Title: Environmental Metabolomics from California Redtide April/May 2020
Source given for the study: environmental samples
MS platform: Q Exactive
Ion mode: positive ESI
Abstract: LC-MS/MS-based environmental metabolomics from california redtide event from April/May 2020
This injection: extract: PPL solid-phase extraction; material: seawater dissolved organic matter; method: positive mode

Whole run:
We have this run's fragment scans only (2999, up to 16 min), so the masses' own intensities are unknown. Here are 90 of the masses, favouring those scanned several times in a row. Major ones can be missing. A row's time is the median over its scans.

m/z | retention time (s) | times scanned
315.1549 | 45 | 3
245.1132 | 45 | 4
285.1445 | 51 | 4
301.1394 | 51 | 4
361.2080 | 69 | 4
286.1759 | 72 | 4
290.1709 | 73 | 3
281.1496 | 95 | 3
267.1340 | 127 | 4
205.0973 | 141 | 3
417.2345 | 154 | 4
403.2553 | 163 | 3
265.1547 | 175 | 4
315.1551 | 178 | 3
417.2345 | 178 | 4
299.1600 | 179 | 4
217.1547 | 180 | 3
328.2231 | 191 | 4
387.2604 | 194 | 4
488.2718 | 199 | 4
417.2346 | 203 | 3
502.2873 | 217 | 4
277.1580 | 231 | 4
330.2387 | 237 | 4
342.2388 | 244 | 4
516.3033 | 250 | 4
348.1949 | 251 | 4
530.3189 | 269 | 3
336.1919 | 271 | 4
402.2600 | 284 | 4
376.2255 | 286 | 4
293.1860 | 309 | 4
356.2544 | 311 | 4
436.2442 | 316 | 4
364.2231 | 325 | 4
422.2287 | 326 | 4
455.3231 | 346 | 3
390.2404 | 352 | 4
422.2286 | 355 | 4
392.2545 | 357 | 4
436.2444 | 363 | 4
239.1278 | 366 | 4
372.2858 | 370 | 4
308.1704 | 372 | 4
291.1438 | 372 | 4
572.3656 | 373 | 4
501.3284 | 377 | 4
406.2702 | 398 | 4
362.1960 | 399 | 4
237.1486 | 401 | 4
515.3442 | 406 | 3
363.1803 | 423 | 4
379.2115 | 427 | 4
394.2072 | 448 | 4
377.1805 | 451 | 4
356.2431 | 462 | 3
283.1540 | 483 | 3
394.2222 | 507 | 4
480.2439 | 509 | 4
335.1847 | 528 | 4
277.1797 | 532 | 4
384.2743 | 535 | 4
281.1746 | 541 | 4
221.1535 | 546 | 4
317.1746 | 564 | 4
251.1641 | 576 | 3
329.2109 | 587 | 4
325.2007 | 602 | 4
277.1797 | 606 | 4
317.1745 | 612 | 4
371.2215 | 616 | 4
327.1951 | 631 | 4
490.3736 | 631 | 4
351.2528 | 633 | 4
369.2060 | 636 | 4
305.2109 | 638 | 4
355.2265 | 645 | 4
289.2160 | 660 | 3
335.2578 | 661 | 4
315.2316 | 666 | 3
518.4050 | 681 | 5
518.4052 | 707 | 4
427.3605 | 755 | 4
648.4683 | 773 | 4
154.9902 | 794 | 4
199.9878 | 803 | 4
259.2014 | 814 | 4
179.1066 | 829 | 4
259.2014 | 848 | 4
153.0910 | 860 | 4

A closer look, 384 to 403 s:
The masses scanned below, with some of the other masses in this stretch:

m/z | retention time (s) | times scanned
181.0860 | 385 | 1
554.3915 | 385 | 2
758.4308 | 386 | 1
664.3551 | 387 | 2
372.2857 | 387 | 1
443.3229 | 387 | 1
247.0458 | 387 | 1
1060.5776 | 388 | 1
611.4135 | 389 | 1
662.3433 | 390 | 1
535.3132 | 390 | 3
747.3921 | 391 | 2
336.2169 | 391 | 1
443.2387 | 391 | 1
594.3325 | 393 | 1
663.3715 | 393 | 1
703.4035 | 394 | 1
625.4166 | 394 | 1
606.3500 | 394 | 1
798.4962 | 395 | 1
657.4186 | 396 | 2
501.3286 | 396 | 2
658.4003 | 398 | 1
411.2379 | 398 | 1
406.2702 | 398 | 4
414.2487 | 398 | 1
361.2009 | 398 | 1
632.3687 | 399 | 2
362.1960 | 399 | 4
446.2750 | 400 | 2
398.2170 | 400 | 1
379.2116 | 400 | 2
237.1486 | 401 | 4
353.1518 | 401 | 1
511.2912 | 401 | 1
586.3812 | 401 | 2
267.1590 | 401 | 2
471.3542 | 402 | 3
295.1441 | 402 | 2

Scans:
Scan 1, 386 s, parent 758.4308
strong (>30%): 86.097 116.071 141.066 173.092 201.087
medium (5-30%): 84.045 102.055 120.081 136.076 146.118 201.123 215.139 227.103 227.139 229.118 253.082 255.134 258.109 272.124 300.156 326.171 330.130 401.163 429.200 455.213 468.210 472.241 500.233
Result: Ion formula probably C34H60N7O12+. Estimated probability 0.68.
Annotated peaks: 472.241 C20H34N5O8+ | 401.163 C11H25N6O10+ | 330.130 C13H20N3O7+ | 326.171 C15H24N3O5+ | 300.156 C13H22N3O5+ | 272.124 C11H18N3O5+ | 258.109 C10H16N3O5+ | 255.134 C12H19N2O4+ | 253.082 C11H13N2O5+ | 229.118 C10H17N2O4+ | 227.139 C11H19N2O3+ | 227.103 C10H15N2O4+ | 215.139 C10H19N2O3+ | 201.123 C9H17N2O3+ | 201.087 C8H13N2O4+ | 173.092 C7H13N2O3+ | 146.118 C7H16NO2+ | 141.066 C6H9N2O2+ | 136.076 C8H10NO+ | 120.081 C8H10N+ | 116.071 C5H10NO2+ | 102.055 C4H8NO2+ | 86.097 C5H12N+ | 84.045 C4H6NO+

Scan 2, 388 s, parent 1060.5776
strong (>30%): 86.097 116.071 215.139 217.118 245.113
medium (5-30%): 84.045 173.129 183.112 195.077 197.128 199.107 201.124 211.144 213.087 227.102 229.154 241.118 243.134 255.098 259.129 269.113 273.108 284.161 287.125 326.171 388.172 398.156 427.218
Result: Small ions: 173.129 C8H17N2O2+, 116.071 C5H10NO2+, 86.097 C5H12N+. Possible markers: 86.097 (leucine or isoleucine immonium).

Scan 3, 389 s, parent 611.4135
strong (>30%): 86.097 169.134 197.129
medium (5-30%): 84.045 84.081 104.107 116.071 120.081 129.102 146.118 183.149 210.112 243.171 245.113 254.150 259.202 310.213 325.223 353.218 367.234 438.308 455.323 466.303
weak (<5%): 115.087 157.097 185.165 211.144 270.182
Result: Small ions: 169.134 C9H17N2O+, 146.118 C7H16NO2+, 129.102 C6H13N2O+, 120.081 C8H10N+, 116.071 C5H10NO2+, 104.107 C5H14NO+, 86.097 C5H12N+, 84.045 C4H6NO+. Possible markers: 86.097 (leucine or isoleucine immonium). Candidate ion formulas, none certain: C30H55N6O7+, score 0.19.

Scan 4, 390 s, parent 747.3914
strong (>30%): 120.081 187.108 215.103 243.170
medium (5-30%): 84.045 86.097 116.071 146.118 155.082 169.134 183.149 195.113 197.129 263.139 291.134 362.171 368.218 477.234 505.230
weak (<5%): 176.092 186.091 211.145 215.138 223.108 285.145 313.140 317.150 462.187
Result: Small ions: 169.134 C9H17N2O+, 155.082 C7H11N2O2+, 146.118 C7H16NO2+, 120.081 C8H10N+, 116.071 C5H10NO2+, 86.097 C5H12N+, 84.045 C4H6NO+. Possible markers: 120.081 (phenylalanine immonium), 86.097 (leucine or isoleucine immonium).

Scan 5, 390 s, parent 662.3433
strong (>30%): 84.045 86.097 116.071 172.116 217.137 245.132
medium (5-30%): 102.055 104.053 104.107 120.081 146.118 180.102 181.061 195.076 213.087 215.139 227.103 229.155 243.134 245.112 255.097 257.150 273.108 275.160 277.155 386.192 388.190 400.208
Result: C29H52N5O10S+; most likely C29H51N5O10S as [M+H]+. No structure assigned. Estimated probability 0.78.
Annotated peaks: 400.208 C18H30N3O7+ | 388.190 C17H30N3O5S+ | 386.192 C17H28N3O7+ | 277.155 C15H21N2O3+ | 275.160 C12H23N2O5+ | 273.108 C11H17N2O6+ | 257.150 C12H21N2O4+ | 255.097 C11H15N2O5+ | 243.134 C11H19N2O4+ | 229.155 C11H21N2O3+ | 227.103 C10H15N2O4+ | 217.137 C10H21N2OS+ | 215.139 C10H19N2O3+ | 213.087 C9H13N2O4+ | 195.076 C9H11N2O3+ | 181.061 C8H9N2O3+ | 180.102 C10H14NO2+ | 172.116 C9H18NS+ | 146.118 C7H16NO2+ | 120.081 C8H10N+ | 116.071 C5H10NO2+ | 104.107 C5H14NO+ | 104.053 C4H10NS+ | 102.055 C4H8NO2+ | 86.097 C5H12N+ | 84.045 C4H6NO+

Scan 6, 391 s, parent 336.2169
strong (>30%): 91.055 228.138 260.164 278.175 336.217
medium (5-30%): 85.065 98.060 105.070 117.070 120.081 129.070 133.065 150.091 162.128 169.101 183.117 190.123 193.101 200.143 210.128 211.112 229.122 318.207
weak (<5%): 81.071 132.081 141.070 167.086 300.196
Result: C19H30NO4+; most likely C19H29NO4 as [M+H]+. No structure assigned. Estimated probability 0.93.
Annotated peaks: 336.217 C19H30NO4+ precursor | 318.207 C19H28NO3+ (H2O lost) | 300.196 C19H26NO2+ (2 H2O lost) | 278.175 C16H24NO3+ (C3H6O lost) | 260.164 C16H22NO2+ (C3H8O2 lost) | 200.143 C14H18N+ (C5H12O4 lost) | 190.123 C12H16NO+ (C7H14O3 lost) | 183.117 C14H15+ | 169.101 C13H13+ | 167.086 C13H11+ | 162.128 C11H16N+ (C8H14O4 lost) | 150.091 C9H12NO+ (C10H18O3 lost) | 141.070 C11H9+ | 133.065 C9H9O+ | 132.081 C9H10N+ | 129.070 C10H9+ | 120.081 C8H10N+ | 117.070 C9H9+ | 105.070 C8H9+ | 98.060 C5H8NO+ | 91.055 C7H7+ | 85.065 C5H9O+ | 81.071 C6H9+

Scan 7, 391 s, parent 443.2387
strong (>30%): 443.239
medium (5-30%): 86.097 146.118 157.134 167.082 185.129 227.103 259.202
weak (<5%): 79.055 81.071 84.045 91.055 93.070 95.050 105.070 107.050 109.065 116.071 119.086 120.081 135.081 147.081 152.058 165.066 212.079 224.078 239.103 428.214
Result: Candidate ion formulas, none certain: C21H35N2O8+, score 0.53. Under C21H35N2O8+: fragment formulas: 259.202 C13H27N2O3+, 239.103 C11H15N2O4+, 227.103 C10H15N2O4+, 185.129 C9H17N2O2+, 167.082 C8H11N2O2+, 165.066 C8H9N2O2+, 157.134 C8H17N2O+, 147.081 C10H11O+, 146.118 C7H16NO2+, 135.081 C9H11O+, 120.081 C8H10N+, 119.086 C9H11+, 116.071 C5H10NO2+, 109.065 C7H9O+, 107.050 C7H7O+, 105.070 C8H9+, 95.050 C6H7O+, 93.070 C7H9+, 91.055 C7H7+, 86.097 C5H12N+, 84.045 C4H6NO+, 81.071 C6H9+, 79.055 C6H7+.

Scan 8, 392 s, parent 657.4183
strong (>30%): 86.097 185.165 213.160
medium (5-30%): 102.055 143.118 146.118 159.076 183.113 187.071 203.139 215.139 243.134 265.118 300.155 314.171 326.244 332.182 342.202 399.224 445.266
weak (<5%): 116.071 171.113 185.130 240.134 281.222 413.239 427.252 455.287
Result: C31H57N6O9+; most likely C31H56N6O9 as [M+H]+. No structure assigned. Estimated probability 0.93.
Annotated peaks: 455.287 C22H39N4O6+ | 445.266 C20H37N4O7+ | 427.252 C15H35N6O8+ | 413.239 C19H33N4O6+ | 399.224 C18H31N4O6+ | 332.182 C14H26N3O6+ | 326.244 C17H32N3O3+ | 314.171 C14H24N3O5+ | 300.155 C13H22N3O5+ | 265.118 C13H17N2O4+ | 243.134 C11H19N2O4+ | 215.139 C10H19N2O3+ | 213.160 C11H21N2O2+ | 203.139 C9H19N2O3+ | 187.071 C7H11N2O4+ | 185.165 C10H21N2O+ | 183.113 C9H15N2O2+ | 159.076 C6H11N2O3+ | 146.118 C7H16NO2+ | 143.118 C7H15N2O+ | 116.071 C5H10NO2+ | 102.055 C4H8NO2+ | 86.097 C5H12N+

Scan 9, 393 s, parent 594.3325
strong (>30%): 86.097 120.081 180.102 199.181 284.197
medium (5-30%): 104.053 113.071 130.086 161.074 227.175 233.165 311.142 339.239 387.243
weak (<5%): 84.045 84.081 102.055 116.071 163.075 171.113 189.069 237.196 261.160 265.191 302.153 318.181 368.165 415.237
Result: C29H48N5O6S+; most likely C29H47N5O6S as [M+H]+. No structure assigned. Estimated probability 1.00.
Annotated peaks: 415.237 C19H35N4O4S+ (C10H13NO2 lost) | 339.239 C17H31N4O3+ | 311.142 C15H23N2O3S+ | 284.197 C14H26N3O3+ | 265.191 C15H25N2O2+ | 237.196 C14H25N2O+ | 233.165 C14H21N2O+ | 227.175 C12H23N2O2+ | 199.181 C11H23N2O+ | 180.102 C10H14NO2+ | 161.074 C6H13N2OS+ | 130.086 C6H12NO2+ | 120.081 C8H10N+ | 116.071 C5H10NO2+ | 113.071 C5H9N2O+ | 104.053 C4H10NS+ | 86.097 C5H12N+

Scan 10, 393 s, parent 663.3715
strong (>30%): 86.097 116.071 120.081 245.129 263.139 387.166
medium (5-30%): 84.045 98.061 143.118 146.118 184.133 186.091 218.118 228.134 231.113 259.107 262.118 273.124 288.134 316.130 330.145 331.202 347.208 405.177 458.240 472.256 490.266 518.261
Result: Small ions: 146.118 C7H16NO2+, 143.118 C7H15N2O+, 120.081 C8H10N+, 116.071 C5H10NO2+, 98.061 C5H8NO+, 86.097 C5H12N+, 84.045 C4H6NO+. Possible markers: 120.081 (phenylalanine immonium), 86.097 (leucine or isoleucine immonium), 84.045 (glutamate or glutamine fragment).

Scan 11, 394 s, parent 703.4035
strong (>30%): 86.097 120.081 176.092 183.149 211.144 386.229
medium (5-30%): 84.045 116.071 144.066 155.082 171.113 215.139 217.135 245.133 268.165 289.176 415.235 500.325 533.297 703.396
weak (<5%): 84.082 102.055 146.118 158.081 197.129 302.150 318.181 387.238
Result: Small ions: 171.113 C8H15N2O2+, 155.082 C7H11N2O2+, 144.066 C6H10NO3+, 120.081 C8H10N+, 116.071 C5H10NO2+, 86.097 C5H12N+. Possible markers: 120.081 (phenylalanine immonium), 86.097 (leucine or isoleucine immonium).

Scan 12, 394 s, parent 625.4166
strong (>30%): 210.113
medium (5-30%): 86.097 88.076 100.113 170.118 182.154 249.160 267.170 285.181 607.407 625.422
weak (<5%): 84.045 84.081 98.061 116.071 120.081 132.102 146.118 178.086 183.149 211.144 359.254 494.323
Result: C32H57N4O8+; most likely C32H56N4O8 as [M+H]+. No structure assigned. Estimated probability 0.81.
Annotated peaks: 625.422 C32H57N4O8+ precursor | 607.407 C32H55N4O7+ (H2O lost) | 359.254 C18H35N2O5+ | 285.181 C14H25N2O4+ | 267.170 C14H23N2O3+ | 249.160 C14H21N2O2+ | 210.113 C11H16NO3+ | 182.154 C11H20NO+ | 170.118 C9H16NO2+ | 132.102 C6H14NO2+ | 120.081 C8H10N+ | 100.113 C6H14N+ | 88.076 C4H10NO+ | 86.097 C5H12N+

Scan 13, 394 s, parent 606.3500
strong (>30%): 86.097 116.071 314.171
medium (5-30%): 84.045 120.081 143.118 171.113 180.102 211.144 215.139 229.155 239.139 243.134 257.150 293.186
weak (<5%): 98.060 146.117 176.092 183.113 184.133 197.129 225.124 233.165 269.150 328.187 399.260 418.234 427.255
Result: C30H48N5O8+; most likely C30H47N5O8 as [M+H]+. No structure assigned. Estimated probability 0.97.
Annotated peaks: 399.260 C19H35N4O5+ | 314.171 C14H24N3O5+ | 293.186 C16H25N2O3+ | 257.150 C12H21N2O4+ | 243.134 C11H19N2O4+ | 239.139 C12H19N2O3+ | 229.155 C11H21N2O3+ | 215.139 C10H19N2O3+ | 211.144 C11H19N2O2+ | 197.129 C10H17N2O2+ | 180.102 C10H14NO2+ | 171.113 C8H15N2O2+ | 143.118 C7H15N2O+ | 120.081 C8H10N+ | 116.071 C5H10NO2+ | 86.097 C5H12N+ | 84.045 C4H6NO+

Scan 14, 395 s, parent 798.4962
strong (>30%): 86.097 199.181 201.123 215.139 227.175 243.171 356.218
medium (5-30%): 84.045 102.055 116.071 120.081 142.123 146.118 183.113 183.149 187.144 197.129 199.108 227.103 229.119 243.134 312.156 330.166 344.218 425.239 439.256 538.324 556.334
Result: Small ions: 146.118 C7H16NO2+, 142.123 C8H16NO+, 120.081 C8H10N+, 116.071 C5H10NO2+, 102.055 C4H8NO2+, 86.097 C5H12N+, 84.045 C4H6NO+. Possible markers: 86.097 (leucine or isoleucine immonium).

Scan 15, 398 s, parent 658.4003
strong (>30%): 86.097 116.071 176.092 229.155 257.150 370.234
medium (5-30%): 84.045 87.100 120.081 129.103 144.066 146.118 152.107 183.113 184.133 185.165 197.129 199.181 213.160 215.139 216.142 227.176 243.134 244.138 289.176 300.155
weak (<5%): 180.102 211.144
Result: Small ions: 152.107 C9H14NO+, 146.118 C7H16NO2+, 144.066 C6H10NO3+, 129.103 C6H13N2O+, 120.081 C8H10N+, 116.071 C5H10NO2+, 86.097 C5H12N+, 84.045 C4H6NO+. Possible markers: 86.097 (leucine or isoleucine immonium).

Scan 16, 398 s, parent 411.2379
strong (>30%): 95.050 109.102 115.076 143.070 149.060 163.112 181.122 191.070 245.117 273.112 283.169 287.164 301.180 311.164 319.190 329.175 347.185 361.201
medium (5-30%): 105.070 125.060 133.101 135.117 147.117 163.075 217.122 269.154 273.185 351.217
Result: Neutral losses: C2H4O2 to 351.217. Small ions: 163.112 C11H15O+, 147.117 C11H15+, 143.070 C7H11O3+, 135.117 C10H15+, 133.101 C10H13+, 125.060 C7H9O2+, 115.076 C6H11O2+, 109.102 C8H13+, 105.070 C8H9+, 95.050 C6H7O+.

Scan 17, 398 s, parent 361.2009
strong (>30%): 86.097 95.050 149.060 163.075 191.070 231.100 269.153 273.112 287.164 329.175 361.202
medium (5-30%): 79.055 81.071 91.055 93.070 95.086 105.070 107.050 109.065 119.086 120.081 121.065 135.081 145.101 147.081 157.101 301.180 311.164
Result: Neutral losses: CH4O to 329.175, C2H4O2 to 301.180. Small ions: 157.101 C12H13+, 145.101 C11H13+, 135.081 C9H11O+, 121.065 C8H9O+, 120.081 C8H10N+, 119.086 C9H11+, 109.065 C7H9O+, 107.050 C7H7O+, 105.070 C8H9+, 95.086 C7H11+, 95.050 C6H7O+, 93.070 C7H9+, 91.055 C7H7+, 86.097 C5H12N+. Possible markers: 120.081 (phenylalanine immonium), 91.055 (benzyl or tropylium), 86.097 (leucine or isoleucine immonium).

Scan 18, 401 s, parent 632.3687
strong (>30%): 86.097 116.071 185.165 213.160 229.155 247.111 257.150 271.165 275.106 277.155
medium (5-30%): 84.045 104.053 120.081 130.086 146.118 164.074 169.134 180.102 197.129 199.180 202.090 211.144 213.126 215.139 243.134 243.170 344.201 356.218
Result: C29H54N5O8S+; most likely C29H53N5O8S as [M+H]+. No structure assigned. Estimated probability 0.88.
Annotated peaks: 356.218 C17H30N3O5+ | 277.155 C15H21N2O3+ | 275.106 C11H19N2O4S+ | 271.165 C13H23N2O4+ | 257.150 C12H21N2O4+ | 247.111 C10H19N2O3S+ | 243.170 C12H23N2O3+ | 243.134 C11H19N2O4+ | 229.155 C11H21N2O3+ | 215.139 C10H19N2O3+ | 213.160 C11H21N2O2+ | 211.144 C11H19N2O2+ | 202.090 C9H16NO2S+ | 199.180 C11H23N2O+ | 197.129 C10H17N2O2+ | 185.165 C10H21N2O+ | 180.102 C10H14NO2+ | 169.134 C9H17N2O+ | 164.074 C6H14NO2S+ | 146.118 C7H16NO2+ | 130.086 C6H12NO2+ | 120.081 C8H10N+ | 116.071 C5H10NO2+ | 104.053 C4H10NS+ | 86.097 C5H12N+ | 84.045 C4H6NO+

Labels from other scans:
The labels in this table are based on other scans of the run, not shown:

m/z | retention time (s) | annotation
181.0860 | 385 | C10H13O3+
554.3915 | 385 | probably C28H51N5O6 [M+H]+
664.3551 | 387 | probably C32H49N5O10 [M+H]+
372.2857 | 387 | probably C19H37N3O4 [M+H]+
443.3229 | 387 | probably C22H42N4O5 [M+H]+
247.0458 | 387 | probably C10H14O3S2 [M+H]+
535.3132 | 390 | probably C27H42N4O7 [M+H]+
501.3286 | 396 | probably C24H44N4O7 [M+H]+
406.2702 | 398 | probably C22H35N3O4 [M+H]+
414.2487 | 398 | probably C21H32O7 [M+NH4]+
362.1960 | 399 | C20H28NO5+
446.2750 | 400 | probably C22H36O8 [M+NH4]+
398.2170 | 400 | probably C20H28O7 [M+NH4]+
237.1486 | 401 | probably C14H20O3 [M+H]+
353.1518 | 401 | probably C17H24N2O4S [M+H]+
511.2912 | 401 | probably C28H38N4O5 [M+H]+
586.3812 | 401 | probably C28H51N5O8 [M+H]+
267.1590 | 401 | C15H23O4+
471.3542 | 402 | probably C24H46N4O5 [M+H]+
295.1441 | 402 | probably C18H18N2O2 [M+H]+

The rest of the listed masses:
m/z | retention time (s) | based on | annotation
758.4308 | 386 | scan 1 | tentatively C34H60N7O12+
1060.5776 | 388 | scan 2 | unknown
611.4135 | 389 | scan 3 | unknown
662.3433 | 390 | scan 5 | probably C29H51N5O10S [M+H]+
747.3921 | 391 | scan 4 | unknown
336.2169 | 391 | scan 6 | probably C19H29NO4 [M+H]+
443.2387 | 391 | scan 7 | unknown
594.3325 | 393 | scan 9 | probably C29H47N5O6S [M+H]+
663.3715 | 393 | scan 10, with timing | probably [M+K]+ of the molecule that gives 625.4166 (C32H56N4O8)
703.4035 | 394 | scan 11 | unknown
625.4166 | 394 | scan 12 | probably C32H56N4O8 [M+H]+
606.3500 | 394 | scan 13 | probably C30H47N5O8 [M+H]+
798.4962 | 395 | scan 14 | unknown
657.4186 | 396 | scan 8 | probably C31H56N6O9 [M+H]+
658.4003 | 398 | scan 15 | unknown
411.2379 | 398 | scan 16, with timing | probably [M+H-H2O]+ of the molecule that gives 446.2750 (C22H36O8)
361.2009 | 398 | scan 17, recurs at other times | unknown (perhaps background, or a peak's tail)
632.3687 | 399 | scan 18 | probably C29H53N5O8S [M+H]+
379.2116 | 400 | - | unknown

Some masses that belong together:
- At 394 s, 2 masses probably come from one molecule, C32H56N4O8: 625.4166 [M+H]+ and 663.3715 [M+K]+.
- At 400 s, 2 masses probably come from one molecule, C22H36O8: 446.2750 [M+NH4]+ and 411.2379 [M+H-H2O]+.